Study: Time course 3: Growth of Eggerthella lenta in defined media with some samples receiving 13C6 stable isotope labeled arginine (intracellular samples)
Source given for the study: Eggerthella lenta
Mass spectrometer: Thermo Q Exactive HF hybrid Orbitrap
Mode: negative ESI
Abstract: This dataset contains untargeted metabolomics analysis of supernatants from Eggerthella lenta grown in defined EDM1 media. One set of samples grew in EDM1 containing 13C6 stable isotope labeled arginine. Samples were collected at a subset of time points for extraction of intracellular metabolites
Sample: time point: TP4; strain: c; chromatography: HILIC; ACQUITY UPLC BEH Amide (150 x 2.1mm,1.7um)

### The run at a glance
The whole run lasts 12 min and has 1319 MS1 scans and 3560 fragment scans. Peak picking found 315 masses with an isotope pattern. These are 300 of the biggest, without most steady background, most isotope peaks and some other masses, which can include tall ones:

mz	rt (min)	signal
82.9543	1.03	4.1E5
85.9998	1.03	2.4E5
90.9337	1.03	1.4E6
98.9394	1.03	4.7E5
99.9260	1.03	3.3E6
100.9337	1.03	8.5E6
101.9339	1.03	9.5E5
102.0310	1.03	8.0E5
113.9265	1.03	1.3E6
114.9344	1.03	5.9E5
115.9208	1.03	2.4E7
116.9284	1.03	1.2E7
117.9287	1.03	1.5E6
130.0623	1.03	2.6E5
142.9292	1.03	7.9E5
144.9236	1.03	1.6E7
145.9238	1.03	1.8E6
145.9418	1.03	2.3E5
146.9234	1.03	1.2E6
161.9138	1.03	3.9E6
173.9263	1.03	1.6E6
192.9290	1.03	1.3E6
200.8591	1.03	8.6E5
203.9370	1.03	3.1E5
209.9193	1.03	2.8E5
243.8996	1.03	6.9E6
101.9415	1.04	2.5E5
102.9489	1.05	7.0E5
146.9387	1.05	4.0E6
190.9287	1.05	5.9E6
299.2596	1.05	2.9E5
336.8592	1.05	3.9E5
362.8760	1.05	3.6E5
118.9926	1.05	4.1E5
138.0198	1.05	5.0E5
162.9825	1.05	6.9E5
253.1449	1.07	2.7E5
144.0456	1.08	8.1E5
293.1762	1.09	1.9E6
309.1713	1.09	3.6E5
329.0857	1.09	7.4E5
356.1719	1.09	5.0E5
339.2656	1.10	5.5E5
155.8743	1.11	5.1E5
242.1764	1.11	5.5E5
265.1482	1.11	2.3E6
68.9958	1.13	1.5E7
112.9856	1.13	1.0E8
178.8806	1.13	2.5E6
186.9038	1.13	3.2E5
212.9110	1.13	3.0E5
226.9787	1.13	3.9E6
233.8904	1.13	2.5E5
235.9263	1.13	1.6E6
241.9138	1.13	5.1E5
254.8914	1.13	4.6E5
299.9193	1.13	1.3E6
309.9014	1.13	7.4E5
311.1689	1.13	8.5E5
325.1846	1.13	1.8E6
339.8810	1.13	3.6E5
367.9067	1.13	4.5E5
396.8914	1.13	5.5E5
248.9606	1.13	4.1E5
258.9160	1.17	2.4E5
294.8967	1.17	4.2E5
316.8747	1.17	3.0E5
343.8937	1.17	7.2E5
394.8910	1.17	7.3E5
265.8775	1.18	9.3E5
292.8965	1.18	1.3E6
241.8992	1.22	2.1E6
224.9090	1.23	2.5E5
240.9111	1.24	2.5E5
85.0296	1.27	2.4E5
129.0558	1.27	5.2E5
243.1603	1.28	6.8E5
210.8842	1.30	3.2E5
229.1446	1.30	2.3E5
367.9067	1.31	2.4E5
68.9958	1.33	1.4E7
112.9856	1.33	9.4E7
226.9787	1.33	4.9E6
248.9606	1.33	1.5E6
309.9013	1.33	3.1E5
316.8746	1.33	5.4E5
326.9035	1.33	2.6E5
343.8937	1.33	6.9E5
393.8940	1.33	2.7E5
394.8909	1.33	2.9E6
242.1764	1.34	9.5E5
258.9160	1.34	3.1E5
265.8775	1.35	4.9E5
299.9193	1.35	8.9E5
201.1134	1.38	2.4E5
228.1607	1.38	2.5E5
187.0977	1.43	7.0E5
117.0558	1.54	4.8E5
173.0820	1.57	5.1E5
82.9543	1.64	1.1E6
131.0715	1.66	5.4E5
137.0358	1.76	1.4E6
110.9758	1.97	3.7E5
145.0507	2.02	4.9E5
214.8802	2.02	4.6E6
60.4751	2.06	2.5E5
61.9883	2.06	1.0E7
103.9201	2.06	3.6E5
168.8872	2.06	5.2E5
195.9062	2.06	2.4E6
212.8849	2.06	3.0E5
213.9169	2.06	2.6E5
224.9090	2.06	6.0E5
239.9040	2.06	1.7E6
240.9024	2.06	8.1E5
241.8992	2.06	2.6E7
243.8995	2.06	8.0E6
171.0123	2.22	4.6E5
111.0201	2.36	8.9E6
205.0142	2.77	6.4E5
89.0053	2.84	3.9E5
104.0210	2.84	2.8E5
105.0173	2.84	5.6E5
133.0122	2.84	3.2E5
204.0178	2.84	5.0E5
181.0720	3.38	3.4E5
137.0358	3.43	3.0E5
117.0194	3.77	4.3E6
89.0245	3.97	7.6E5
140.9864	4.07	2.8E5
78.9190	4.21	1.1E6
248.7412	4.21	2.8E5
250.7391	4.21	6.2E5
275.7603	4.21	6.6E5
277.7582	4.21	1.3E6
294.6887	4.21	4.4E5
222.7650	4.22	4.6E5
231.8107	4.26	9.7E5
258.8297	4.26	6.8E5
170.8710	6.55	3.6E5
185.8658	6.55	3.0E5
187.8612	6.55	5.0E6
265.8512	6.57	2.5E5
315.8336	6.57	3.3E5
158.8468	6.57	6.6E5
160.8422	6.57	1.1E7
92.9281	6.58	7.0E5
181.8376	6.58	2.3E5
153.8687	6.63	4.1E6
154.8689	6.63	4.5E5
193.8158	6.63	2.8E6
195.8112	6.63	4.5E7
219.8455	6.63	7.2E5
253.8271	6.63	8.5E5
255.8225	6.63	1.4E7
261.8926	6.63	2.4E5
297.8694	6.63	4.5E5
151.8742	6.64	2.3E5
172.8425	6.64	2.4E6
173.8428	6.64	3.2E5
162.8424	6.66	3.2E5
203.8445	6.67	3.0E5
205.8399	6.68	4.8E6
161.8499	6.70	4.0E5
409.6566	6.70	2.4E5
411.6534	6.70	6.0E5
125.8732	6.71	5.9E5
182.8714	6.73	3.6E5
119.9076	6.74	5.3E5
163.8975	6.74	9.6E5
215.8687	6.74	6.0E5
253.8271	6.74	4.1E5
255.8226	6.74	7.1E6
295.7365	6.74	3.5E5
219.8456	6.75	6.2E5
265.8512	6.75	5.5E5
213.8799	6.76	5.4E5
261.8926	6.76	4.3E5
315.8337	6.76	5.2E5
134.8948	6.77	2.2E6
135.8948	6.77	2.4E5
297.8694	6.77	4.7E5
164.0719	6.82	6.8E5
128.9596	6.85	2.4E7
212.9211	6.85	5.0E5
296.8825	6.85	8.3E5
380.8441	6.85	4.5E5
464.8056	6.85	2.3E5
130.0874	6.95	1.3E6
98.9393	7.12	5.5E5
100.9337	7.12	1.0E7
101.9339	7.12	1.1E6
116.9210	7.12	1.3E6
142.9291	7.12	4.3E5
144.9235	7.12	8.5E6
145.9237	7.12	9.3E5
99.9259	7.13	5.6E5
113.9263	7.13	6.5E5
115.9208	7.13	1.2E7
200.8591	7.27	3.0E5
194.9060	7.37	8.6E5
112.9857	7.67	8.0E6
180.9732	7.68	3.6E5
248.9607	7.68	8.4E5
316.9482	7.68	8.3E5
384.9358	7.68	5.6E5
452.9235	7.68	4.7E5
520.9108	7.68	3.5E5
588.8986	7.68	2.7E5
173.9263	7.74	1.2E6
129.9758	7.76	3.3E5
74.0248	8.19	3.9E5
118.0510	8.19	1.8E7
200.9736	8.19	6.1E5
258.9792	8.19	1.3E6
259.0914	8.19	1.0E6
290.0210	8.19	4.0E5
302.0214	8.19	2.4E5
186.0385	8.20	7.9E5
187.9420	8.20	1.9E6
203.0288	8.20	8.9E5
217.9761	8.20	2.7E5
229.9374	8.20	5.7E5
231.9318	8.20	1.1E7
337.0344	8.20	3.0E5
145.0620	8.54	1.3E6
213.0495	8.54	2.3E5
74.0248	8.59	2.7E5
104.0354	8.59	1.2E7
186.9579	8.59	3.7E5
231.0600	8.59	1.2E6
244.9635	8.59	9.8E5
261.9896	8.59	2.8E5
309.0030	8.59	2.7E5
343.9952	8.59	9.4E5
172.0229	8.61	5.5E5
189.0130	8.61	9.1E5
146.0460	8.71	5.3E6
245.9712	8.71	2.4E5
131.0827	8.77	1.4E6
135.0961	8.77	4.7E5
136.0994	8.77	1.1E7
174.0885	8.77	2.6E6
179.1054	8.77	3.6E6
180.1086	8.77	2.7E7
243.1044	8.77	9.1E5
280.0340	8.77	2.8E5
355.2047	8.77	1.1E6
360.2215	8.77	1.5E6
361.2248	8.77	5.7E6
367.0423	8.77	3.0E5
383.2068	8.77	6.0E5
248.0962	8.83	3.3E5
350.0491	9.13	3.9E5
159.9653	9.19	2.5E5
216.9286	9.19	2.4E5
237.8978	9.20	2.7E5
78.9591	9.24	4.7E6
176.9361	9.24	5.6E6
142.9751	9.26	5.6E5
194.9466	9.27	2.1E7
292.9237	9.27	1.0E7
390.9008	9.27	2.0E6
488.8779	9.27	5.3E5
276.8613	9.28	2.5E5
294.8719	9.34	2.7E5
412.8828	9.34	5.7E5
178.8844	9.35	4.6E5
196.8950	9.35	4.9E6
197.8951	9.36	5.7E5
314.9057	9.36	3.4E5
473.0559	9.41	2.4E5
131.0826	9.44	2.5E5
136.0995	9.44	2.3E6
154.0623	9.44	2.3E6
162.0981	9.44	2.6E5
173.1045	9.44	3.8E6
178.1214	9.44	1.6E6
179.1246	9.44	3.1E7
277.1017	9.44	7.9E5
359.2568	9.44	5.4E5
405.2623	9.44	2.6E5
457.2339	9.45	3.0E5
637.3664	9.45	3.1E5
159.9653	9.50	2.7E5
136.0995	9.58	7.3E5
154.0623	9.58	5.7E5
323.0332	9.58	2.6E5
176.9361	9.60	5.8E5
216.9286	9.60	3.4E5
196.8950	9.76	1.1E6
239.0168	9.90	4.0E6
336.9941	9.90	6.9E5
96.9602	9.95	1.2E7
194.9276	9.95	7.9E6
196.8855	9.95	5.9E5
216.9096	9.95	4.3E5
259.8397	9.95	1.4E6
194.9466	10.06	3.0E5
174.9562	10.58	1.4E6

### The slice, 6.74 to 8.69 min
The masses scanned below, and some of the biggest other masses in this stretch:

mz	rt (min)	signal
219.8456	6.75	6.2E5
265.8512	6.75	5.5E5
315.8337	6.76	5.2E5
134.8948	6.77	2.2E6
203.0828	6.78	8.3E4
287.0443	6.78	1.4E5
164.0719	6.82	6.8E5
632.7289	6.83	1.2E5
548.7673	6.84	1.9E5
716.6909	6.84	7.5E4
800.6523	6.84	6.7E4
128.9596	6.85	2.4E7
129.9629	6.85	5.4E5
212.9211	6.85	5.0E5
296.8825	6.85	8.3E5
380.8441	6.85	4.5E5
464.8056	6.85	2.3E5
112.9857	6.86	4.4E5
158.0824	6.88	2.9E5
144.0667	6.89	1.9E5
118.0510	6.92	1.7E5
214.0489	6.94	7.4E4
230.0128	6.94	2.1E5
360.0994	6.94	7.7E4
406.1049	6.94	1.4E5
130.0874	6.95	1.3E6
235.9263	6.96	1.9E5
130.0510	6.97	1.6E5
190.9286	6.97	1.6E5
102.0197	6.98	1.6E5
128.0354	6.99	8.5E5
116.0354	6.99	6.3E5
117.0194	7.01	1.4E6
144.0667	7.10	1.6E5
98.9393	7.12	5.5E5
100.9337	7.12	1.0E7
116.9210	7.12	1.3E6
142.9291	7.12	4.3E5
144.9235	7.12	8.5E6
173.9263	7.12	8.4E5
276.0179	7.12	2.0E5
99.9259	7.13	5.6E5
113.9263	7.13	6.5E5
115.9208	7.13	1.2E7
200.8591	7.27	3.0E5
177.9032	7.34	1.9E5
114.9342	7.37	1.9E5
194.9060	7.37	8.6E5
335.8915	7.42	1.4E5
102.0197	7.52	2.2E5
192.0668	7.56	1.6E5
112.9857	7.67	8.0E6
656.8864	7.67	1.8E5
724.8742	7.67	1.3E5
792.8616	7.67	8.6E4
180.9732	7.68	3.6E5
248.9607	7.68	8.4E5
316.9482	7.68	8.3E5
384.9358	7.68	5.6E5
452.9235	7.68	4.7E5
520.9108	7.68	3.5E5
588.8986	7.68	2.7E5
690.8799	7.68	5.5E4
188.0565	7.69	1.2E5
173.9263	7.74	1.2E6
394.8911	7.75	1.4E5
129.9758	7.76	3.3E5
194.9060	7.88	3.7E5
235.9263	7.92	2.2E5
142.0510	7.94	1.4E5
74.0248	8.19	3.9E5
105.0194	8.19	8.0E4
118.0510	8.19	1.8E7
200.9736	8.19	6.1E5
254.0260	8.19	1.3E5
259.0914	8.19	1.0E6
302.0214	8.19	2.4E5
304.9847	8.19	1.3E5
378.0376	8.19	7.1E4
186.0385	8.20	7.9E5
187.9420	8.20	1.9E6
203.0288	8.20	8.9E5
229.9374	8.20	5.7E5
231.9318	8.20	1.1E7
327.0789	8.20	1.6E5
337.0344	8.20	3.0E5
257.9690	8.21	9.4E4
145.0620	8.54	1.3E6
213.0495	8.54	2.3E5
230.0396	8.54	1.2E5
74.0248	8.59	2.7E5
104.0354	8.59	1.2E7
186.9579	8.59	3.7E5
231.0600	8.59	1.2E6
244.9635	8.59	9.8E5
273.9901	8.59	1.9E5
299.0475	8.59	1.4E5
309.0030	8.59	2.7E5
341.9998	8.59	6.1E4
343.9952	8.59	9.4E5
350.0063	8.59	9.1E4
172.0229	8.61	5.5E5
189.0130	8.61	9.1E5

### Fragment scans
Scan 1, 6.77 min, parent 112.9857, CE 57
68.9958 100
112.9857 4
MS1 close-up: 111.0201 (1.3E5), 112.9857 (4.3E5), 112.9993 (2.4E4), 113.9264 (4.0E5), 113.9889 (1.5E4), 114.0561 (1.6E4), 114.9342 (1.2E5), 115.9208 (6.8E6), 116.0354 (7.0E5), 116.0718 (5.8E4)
[M-H]- of C2HF3O2, probably Trifluoroacetic acid, O=C(O)C(F)(F)F.
Candidates for C2HF3O2 [M-H]-, with the chance of each: Trifluoroacetic acid, O=C(O)C(F)(F)F (0.82); not listed (0.18)
Assigned peaks: 68.9958 CF3- (loss of CO2); 112.9857 C2F3O2- precursor

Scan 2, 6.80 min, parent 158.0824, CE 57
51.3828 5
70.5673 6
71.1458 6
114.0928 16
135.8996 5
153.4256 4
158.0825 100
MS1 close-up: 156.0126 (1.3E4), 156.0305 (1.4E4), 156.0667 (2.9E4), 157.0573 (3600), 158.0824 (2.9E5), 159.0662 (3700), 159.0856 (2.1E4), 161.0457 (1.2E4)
Composition C7H12NO3-; not identified further. This scan alone may not settle the call.

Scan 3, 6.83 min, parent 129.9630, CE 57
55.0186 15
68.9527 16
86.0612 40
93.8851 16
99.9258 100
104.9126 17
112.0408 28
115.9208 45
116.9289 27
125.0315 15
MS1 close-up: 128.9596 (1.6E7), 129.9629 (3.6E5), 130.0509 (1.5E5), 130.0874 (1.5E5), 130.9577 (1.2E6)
Likely inorganic or metal-containing ion.

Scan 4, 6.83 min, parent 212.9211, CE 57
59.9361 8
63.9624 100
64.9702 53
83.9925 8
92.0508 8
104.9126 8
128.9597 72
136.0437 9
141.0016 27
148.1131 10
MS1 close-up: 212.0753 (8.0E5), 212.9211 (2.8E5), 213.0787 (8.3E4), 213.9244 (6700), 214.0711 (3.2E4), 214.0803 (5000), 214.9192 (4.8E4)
Unassigned.

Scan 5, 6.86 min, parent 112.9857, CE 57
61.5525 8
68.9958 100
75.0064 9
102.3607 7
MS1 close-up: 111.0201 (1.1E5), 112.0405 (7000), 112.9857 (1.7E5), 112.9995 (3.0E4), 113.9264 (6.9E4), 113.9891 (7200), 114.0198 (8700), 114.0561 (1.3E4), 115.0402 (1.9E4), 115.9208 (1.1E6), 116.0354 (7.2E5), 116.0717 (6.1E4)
[M-H]- of C2HF3O2, probably Trifluoroacetic acid, O=C(O)C(F)(F)F. This scan alone may not settle the call.
Candidates for C2HF3O2 [M-H]-, with the chance of each: Trifluoroacetic acid, O=C(O)C(F)(F)F (0.76); not listed (0.24)
Assigned peaks: 68.9958 CF3- (loss of CO2)

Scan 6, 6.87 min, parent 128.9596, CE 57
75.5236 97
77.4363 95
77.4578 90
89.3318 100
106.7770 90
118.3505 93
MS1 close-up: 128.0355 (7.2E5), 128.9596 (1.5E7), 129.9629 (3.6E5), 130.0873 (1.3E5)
Likely inorganic or metal-containing ion. This scan alone may not settle the call.

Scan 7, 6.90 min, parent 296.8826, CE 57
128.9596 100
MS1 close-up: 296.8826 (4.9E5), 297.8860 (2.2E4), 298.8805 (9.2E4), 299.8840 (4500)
Likely inorganic or metal-containing ion.

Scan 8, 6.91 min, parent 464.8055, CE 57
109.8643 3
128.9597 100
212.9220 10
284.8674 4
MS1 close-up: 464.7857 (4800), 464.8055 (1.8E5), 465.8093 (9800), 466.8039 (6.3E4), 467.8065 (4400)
Likely inorganic or metal-containing ion.

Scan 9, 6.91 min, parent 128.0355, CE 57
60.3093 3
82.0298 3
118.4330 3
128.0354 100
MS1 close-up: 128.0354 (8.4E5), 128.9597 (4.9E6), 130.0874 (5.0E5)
Composition C5H6NO3-; not identified further. This scan alone may not settle the call.

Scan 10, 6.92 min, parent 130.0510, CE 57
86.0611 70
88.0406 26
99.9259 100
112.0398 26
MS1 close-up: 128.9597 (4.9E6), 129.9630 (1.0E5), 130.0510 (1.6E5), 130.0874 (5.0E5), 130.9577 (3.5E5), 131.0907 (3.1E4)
Best ion formula, uncertain: C5H8NO3-. The spectrum may be mixed.
Candidates for C5H9NO3 [M-H]-, with the chance of each: 5-aminolevulinic acid, NCC(=O)CCC(=O)O (0.37); not listed (0.63)
Assigned peaks: 86.0611 C4H8NO- (loss of CO2); 88.0406 C3H6NO2- (loss of C2H2O); 112.0398 C5H6NO2- (loss of H2O)

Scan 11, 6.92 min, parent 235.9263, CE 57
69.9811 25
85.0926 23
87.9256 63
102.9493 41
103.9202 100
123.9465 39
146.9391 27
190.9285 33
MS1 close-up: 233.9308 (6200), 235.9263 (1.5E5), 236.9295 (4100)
Likely inorganic or metal-containing ion.

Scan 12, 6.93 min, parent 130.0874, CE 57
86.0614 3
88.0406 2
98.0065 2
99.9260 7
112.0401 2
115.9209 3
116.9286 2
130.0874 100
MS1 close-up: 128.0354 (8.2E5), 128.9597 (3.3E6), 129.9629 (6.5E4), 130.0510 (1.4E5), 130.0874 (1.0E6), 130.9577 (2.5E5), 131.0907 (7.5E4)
Ion C6H12NO2-, likely [M-H]- of C6H13NO2; structure open.

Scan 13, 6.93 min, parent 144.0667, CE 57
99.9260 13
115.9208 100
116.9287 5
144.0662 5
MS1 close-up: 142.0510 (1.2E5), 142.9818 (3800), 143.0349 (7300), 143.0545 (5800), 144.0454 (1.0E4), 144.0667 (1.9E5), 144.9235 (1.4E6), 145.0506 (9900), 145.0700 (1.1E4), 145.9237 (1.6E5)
Best ion formula, uncertain: C6H10NO3-. This scan alone may not settle the call. Much of the strong signal is not assigned to this ion.

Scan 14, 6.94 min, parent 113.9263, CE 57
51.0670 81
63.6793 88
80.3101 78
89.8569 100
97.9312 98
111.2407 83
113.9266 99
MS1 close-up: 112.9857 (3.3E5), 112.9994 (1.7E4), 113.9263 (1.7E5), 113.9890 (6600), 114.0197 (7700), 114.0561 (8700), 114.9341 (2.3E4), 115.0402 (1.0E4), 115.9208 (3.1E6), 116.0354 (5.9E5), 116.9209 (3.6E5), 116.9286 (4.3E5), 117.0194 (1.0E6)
Likely inorganic or metal-containing ion. This scan alone may not settle the call.

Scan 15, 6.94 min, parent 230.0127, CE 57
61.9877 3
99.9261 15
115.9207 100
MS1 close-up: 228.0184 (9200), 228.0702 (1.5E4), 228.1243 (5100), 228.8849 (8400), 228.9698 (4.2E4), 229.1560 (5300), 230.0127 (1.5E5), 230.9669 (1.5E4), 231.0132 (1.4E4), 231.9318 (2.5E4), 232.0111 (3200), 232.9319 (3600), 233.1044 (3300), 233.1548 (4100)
Likely inorganic or metal-containing ion. This scan alone may not settle the call.

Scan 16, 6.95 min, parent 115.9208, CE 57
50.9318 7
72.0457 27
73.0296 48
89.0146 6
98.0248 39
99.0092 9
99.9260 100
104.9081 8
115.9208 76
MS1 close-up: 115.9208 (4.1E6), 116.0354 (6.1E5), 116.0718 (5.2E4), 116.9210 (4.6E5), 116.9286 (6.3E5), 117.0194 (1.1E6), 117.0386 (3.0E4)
Not annotated.

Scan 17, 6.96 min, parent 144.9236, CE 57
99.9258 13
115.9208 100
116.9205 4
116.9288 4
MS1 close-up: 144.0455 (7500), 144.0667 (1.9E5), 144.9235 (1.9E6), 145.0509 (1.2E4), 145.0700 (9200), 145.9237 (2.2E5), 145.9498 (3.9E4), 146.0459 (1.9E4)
Likely inorganic or metal-containing ion.

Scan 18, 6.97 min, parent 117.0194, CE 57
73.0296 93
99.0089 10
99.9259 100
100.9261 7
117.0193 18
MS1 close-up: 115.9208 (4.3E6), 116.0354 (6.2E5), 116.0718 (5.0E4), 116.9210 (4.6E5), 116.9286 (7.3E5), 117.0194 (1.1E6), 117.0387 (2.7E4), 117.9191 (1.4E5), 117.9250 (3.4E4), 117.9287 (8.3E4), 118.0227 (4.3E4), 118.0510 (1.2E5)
[M-H]- of C4H6O4, probably Succinic acid, O=C(O)CCC(=O)O. The spectrum may be mixed.
Candidates for C4H6O4 [M-H]-, with the chance of each: Succinic acid, O=C(O)CCC(=O)O (0.75); not listed (0.25)
Assigned peaks: 73.0296 C3H5O2- (loss of CO2); 99.0089 C4H3O3- (loss of H2O); 117.0193 C4H5O4- precursor

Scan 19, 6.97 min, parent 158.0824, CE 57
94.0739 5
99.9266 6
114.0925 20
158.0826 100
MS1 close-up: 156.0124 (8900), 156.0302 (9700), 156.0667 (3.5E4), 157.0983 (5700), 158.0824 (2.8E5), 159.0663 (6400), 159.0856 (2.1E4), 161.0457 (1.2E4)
Ion C7H12NO3-, likely [M-H]- of C7H13NO3; structure open.
Assigned peaks: 114.0925 C6H12NO- (loss of CO2); 158.0826 C7H12NO3- precursor

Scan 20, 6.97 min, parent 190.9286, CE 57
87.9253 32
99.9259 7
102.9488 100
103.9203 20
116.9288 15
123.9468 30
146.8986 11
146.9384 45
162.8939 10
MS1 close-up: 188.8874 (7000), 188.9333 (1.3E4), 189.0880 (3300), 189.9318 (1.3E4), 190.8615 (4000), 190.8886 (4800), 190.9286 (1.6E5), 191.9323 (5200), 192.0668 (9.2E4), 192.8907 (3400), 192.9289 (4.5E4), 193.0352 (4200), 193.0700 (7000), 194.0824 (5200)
Likely inorganic or metal-containing ion.

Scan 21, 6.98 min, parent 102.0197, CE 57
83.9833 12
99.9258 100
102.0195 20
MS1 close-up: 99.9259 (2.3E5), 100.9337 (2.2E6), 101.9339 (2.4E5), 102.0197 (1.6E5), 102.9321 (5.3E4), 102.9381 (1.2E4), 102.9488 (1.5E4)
Composition C3H4NO3-; not identified further. This scan alone may not settle the call. The spectrum may be mixed.

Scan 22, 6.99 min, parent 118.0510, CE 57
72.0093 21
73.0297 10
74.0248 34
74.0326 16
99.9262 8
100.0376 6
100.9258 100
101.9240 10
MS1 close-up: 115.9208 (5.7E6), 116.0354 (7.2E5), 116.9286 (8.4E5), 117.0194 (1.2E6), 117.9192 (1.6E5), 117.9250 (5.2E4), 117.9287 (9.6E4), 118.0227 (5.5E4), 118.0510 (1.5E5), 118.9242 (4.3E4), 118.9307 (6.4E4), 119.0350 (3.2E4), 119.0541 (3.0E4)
No confident match or formula. The spectrum may be mixed.

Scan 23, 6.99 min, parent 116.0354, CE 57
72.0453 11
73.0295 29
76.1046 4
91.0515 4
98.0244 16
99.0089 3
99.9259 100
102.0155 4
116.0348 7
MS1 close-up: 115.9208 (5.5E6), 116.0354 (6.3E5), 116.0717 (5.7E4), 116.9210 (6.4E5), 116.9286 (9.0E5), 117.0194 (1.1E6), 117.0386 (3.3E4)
Composition C4H6NO3-; not identified further. Much of the strong signal is not assigned to this ion. The spectrum may be mixed.

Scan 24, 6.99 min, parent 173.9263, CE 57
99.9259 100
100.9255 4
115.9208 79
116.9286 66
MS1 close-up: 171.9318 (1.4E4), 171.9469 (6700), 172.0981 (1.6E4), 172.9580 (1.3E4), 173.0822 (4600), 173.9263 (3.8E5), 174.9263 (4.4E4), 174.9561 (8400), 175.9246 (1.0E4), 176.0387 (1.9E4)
Likely metal adduct ion.

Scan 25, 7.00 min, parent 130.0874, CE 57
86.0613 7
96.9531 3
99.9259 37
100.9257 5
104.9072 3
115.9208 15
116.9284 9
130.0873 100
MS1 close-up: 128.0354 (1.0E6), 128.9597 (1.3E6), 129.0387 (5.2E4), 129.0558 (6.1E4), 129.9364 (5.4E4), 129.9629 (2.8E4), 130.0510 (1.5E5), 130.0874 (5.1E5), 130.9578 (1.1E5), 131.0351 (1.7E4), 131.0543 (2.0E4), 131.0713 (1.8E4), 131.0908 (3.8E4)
Ion C6H12NO2-, likely [M-H]- of C6H13NO2; structure open.

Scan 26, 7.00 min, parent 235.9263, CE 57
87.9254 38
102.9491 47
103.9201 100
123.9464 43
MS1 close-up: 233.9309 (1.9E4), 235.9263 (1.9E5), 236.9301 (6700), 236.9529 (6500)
Likely inorganic or metal-containing ion.

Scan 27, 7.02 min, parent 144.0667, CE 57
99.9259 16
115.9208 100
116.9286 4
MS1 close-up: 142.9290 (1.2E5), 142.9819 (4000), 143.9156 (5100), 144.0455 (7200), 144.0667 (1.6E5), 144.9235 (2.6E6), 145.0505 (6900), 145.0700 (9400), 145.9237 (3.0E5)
Best ion formula, uncertain: C6H10NO3-. This scan alone may not settle the call. Much of the strong signal is not assigned to this ion.

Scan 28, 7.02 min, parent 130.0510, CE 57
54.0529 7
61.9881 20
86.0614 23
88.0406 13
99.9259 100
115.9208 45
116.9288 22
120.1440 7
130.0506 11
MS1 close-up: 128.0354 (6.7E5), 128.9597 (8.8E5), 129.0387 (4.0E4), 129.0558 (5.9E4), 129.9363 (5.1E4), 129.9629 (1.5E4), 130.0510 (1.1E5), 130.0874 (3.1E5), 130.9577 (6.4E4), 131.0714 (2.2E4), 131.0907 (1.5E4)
Best ion formula, uncertain: C5H8NO3-. The spectrum may be mixed.

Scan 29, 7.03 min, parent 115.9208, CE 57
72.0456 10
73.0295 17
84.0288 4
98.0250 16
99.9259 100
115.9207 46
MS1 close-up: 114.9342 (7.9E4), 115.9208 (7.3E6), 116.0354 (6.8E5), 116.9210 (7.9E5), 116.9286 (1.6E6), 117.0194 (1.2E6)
Unassigned.

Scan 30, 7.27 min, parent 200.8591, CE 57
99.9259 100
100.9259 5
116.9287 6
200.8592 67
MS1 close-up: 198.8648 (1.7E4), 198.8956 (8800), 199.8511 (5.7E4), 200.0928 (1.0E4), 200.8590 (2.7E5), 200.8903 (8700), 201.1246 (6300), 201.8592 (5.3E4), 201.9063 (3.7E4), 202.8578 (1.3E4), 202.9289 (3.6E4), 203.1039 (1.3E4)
Likely inorganic or metal-containing ion. This scan alone may not settle the call.

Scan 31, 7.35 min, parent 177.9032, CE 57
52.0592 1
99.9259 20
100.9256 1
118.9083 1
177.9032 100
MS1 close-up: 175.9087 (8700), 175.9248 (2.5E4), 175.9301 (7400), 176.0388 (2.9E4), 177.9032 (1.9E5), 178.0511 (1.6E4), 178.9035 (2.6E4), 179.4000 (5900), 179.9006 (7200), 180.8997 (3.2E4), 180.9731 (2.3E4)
Likely inorganic or metal-containing ion.

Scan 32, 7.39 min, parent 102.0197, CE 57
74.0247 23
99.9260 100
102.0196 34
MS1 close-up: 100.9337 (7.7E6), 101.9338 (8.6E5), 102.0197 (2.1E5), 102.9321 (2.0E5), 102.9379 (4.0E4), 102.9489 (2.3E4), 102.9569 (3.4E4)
Ion C3H4NO3-, likely [M-H]- of C3H5NO3; structure open. The spectrum may be mixed.

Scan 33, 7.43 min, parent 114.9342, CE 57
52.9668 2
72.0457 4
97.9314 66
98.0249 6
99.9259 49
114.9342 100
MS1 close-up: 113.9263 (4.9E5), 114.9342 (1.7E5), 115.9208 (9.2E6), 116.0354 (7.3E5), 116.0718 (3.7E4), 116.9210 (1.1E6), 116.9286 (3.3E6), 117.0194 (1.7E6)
No confident match or formula.

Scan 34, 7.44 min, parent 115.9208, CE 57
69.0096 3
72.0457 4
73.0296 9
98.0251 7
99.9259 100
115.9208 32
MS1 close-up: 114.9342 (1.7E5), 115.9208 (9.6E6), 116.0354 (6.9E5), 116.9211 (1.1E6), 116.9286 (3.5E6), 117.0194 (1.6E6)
Unassigned.

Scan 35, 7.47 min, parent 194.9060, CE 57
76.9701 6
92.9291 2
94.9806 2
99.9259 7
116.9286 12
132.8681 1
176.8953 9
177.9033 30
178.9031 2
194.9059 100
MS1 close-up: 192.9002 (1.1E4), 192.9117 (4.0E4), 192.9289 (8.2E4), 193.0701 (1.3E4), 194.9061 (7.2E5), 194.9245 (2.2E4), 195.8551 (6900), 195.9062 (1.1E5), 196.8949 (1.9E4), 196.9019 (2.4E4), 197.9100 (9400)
Likely inorganic or metal-containing ion.

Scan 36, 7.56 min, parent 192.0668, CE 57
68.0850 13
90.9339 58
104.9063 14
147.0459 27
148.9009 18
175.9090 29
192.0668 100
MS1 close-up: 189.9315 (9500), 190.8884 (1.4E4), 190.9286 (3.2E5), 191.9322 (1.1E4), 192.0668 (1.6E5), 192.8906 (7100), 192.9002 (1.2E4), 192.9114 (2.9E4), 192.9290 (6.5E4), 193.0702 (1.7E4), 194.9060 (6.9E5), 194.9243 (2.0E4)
Ion C10H10NO3-, likely [M-H]- of C10H11NO3; structure open. Much of the strong signal is not assigned to this ion.

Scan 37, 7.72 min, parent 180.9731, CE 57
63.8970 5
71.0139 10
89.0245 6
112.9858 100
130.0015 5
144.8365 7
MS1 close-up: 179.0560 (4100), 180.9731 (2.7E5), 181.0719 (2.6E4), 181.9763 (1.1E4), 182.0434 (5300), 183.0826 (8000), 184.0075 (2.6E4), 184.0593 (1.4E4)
Ion C3HF3NaO4-, likely [M-H+HCOONa]- of C2HF3O2; structure open. Likely class: Carboxylic acids and derivatives. Another ion of the same compound would help confirm this.
Assigned peaks: 112.9858 C2F3O2- (loss of CHNaO2)

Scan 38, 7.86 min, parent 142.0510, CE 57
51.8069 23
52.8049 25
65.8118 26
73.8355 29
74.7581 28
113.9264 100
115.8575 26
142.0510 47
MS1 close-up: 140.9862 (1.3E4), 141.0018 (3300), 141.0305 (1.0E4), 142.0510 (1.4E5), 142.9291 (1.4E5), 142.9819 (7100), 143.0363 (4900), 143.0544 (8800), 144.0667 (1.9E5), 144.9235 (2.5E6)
Best ion formula, uncertain: C6H8NO3-. Another ion of the same compound would help confirm this. Much of the strong signal is not assigned to this ion.

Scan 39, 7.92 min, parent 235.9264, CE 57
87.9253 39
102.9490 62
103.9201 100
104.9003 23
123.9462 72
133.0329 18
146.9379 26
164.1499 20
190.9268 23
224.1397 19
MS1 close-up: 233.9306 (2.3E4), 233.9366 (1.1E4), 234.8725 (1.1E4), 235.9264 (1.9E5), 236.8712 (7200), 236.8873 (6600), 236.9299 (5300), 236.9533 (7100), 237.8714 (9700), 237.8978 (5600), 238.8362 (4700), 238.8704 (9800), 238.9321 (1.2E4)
Likely inorganic or metal-containing ion.

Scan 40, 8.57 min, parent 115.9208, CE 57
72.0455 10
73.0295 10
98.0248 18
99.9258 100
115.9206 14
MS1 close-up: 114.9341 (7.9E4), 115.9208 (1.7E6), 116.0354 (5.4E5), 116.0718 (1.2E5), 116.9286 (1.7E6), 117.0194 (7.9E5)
Unknown.

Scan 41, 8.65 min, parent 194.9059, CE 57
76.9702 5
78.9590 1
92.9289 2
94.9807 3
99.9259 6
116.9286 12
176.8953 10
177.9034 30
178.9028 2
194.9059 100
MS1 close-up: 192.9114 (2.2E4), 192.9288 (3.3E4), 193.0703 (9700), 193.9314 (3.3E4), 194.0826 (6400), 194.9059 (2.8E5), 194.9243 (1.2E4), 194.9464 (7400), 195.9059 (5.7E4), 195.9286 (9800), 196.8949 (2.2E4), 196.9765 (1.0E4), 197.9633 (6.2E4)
Likely inorganic or metal-containing ion.

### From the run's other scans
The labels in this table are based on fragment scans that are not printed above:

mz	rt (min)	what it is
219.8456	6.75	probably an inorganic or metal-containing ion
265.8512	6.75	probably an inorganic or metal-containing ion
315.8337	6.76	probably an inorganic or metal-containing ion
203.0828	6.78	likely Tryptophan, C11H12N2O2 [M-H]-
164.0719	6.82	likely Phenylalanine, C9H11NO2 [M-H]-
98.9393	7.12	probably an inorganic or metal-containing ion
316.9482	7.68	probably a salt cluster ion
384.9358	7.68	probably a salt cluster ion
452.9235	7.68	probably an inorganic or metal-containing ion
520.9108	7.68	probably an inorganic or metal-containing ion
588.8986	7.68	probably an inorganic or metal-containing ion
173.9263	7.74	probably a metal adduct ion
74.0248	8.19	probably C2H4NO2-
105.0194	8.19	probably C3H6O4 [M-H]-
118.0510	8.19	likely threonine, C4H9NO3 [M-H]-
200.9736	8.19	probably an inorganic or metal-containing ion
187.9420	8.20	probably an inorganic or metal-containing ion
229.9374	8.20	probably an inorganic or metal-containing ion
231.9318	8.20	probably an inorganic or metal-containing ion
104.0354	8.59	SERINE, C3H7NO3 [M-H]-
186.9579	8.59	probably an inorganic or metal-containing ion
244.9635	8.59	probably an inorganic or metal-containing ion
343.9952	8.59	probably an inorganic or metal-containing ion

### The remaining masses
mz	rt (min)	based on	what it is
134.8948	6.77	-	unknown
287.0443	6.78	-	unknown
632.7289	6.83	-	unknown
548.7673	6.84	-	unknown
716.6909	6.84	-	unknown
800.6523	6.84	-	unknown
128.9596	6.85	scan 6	probably an inorganic or metal-containing ion
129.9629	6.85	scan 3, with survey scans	probably an isotope peak of 128.9596
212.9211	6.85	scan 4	unknown
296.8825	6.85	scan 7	probably an inorganic or metal-containing ion
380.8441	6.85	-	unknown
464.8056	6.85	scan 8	probably an inorganic or metal-containing ion
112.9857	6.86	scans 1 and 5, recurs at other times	likely Trifluoroacetic acid, C2HF3O2 [M-H]-, usually a lab contaminant (perhaps background, or a peak's tail)
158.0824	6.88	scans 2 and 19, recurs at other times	probably C7H13NO3 [M-H]- (perhaps background, or a peak's tail)
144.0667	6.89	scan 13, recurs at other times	tentatively C6H10NO3- (the spectrum may be mixed) (perhaps background, or a peak's tail)
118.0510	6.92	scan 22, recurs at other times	unknown (perhaps background, or a peak's tail)
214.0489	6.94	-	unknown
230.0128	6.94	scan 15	probably an inorganic or metal-containing ion
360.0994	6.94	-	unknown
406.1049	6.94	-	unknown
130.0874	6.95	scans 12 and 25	probably C6H13NO2 [M-H]-
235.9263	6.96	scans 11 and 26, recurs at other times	probably an inorganic or metal-containing ion (perhaps background, or a peak's tail)
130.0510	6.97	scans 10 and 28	tentatively C5H8NO3- (the spectrum may be mixed)
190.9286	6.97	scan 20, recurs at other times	probably an inorganic or metal-containing ion (perhaps background, or a peak's tail)
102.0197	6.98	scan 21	probably C3H4NO3- (the spectrum may be mixed)
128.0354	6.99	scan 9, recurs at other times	probably C5H6NO3- (perhaps background, or a peak's tail)
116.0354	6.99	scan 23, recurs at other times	probably C4H6NO3- (the spectrum may be mixed) (perhaps background, or a peak's tail)
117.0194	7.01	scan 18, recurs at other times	likely Succinic acid, C4H6O4 [M-H]- (the spectrum may be mixed) (perhaps background, or a peak's tail)
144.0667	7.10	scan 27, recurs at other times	tentatively C6H10NO3- (the spectrum may be mixed) (perhaps background, or a peak's tail)
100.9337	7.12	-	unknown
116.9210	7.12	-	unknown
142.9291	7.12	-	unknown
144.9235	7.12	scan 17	probably an inorganic or metal-containing ion
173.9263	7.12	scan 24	probably a metal adduct ion
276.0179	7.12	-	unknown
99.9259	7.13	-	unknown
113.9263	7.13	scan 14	probably an inorganic or metal-containing ion
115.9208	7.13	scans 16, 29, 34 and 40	unknown
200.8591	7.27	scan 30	probably an inorganic or metal-containing ion
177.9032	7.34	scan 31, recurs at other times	probably an inorganic or metal-containing ion (perhaps background, or a peak's tail)
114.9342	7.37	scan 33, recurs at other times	unknown (perhaps background, or a peak's tail)
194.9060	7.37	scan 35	probably an inorganic or metal-containing ion
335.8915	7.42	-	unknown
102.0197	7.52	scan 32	probably C3H5NO3 [M-H]- (the spectrum may be mixed)
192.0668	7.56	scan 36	probably C10H11NO3 [M-H]- (the spectrum may be mixed)
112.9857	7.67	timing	probably [M-H]- of the molecule that gives 180.9732 (C2HF3O2)
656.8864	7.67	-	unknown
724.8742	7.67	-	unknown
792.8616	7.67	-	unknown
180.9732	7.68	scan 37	probably C2HF3O2 [M-H+HCOONa]-
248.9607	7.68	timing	probably [2M+Na-2H]- of the molecule that gives 180.9732 (C2HF3O2)
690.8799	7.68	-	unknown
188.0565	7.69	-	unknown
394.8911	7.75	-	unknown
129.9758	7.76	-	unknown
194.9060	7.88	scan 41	probably an inorganic or metal-containing ion
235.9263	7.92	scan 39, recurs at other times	probably an inorganic or metal-containing ion (perhaps background, or a peak's tail)
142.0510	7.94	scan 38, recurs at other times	tentatively C6H8NO3- (the spectrum may be mixed) (perhaps background, or a peak's tail)
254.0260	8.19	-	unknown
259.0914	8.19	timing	probably [2M+Na-2H]- of the molecule that gives 118.0510 (likely threonine)
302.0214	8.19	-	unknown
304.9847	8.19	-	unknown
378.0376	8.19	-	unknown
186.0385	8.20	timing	probably [M-H+HCOONa]- of the molecule that gives 118.0510 (likely threonine)
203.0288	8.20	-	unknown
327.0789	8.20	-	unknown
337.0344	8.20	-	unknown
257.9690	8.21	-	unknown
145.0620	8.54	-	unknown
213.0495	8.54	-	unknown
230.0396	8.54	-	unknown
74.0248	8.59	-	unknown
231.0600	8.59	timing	probably [2M+Na-2H]- of the molecule that gives 104.0354 (SERINE)
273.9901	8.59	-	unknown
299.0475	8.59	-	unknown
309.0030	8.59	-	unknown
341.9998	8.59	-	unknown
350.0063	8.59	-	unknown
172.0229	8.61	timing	probably [M-H+HCOONa]- of the molecule that gives 104.0354 (SERINE)
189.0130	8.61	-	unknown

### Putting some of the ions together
- At 7.68 min, 3 masses probably come from one molecule, C2HF3O2: 180.9732 [M-H+HCOONa]-, 112.9857 [M-H]- and 248.9607 [2M+Na-2H]-.
- At 8.19 min, 3 masses probably come from one molecule, likely threonine (C4H9NO3): 118.0510 [M-H]-, 186.0385 [M-H+HCOONa]- and 259.0914 [2M+Na-2H]-.
- At 8.59 min, 3 masses probably come from one molecule, SERINE (C3H7NO3): 104.0354 [M-H]-, 172.0229 [M-H+HCOONa]- and 231.0600 [2M+Na-2H]-.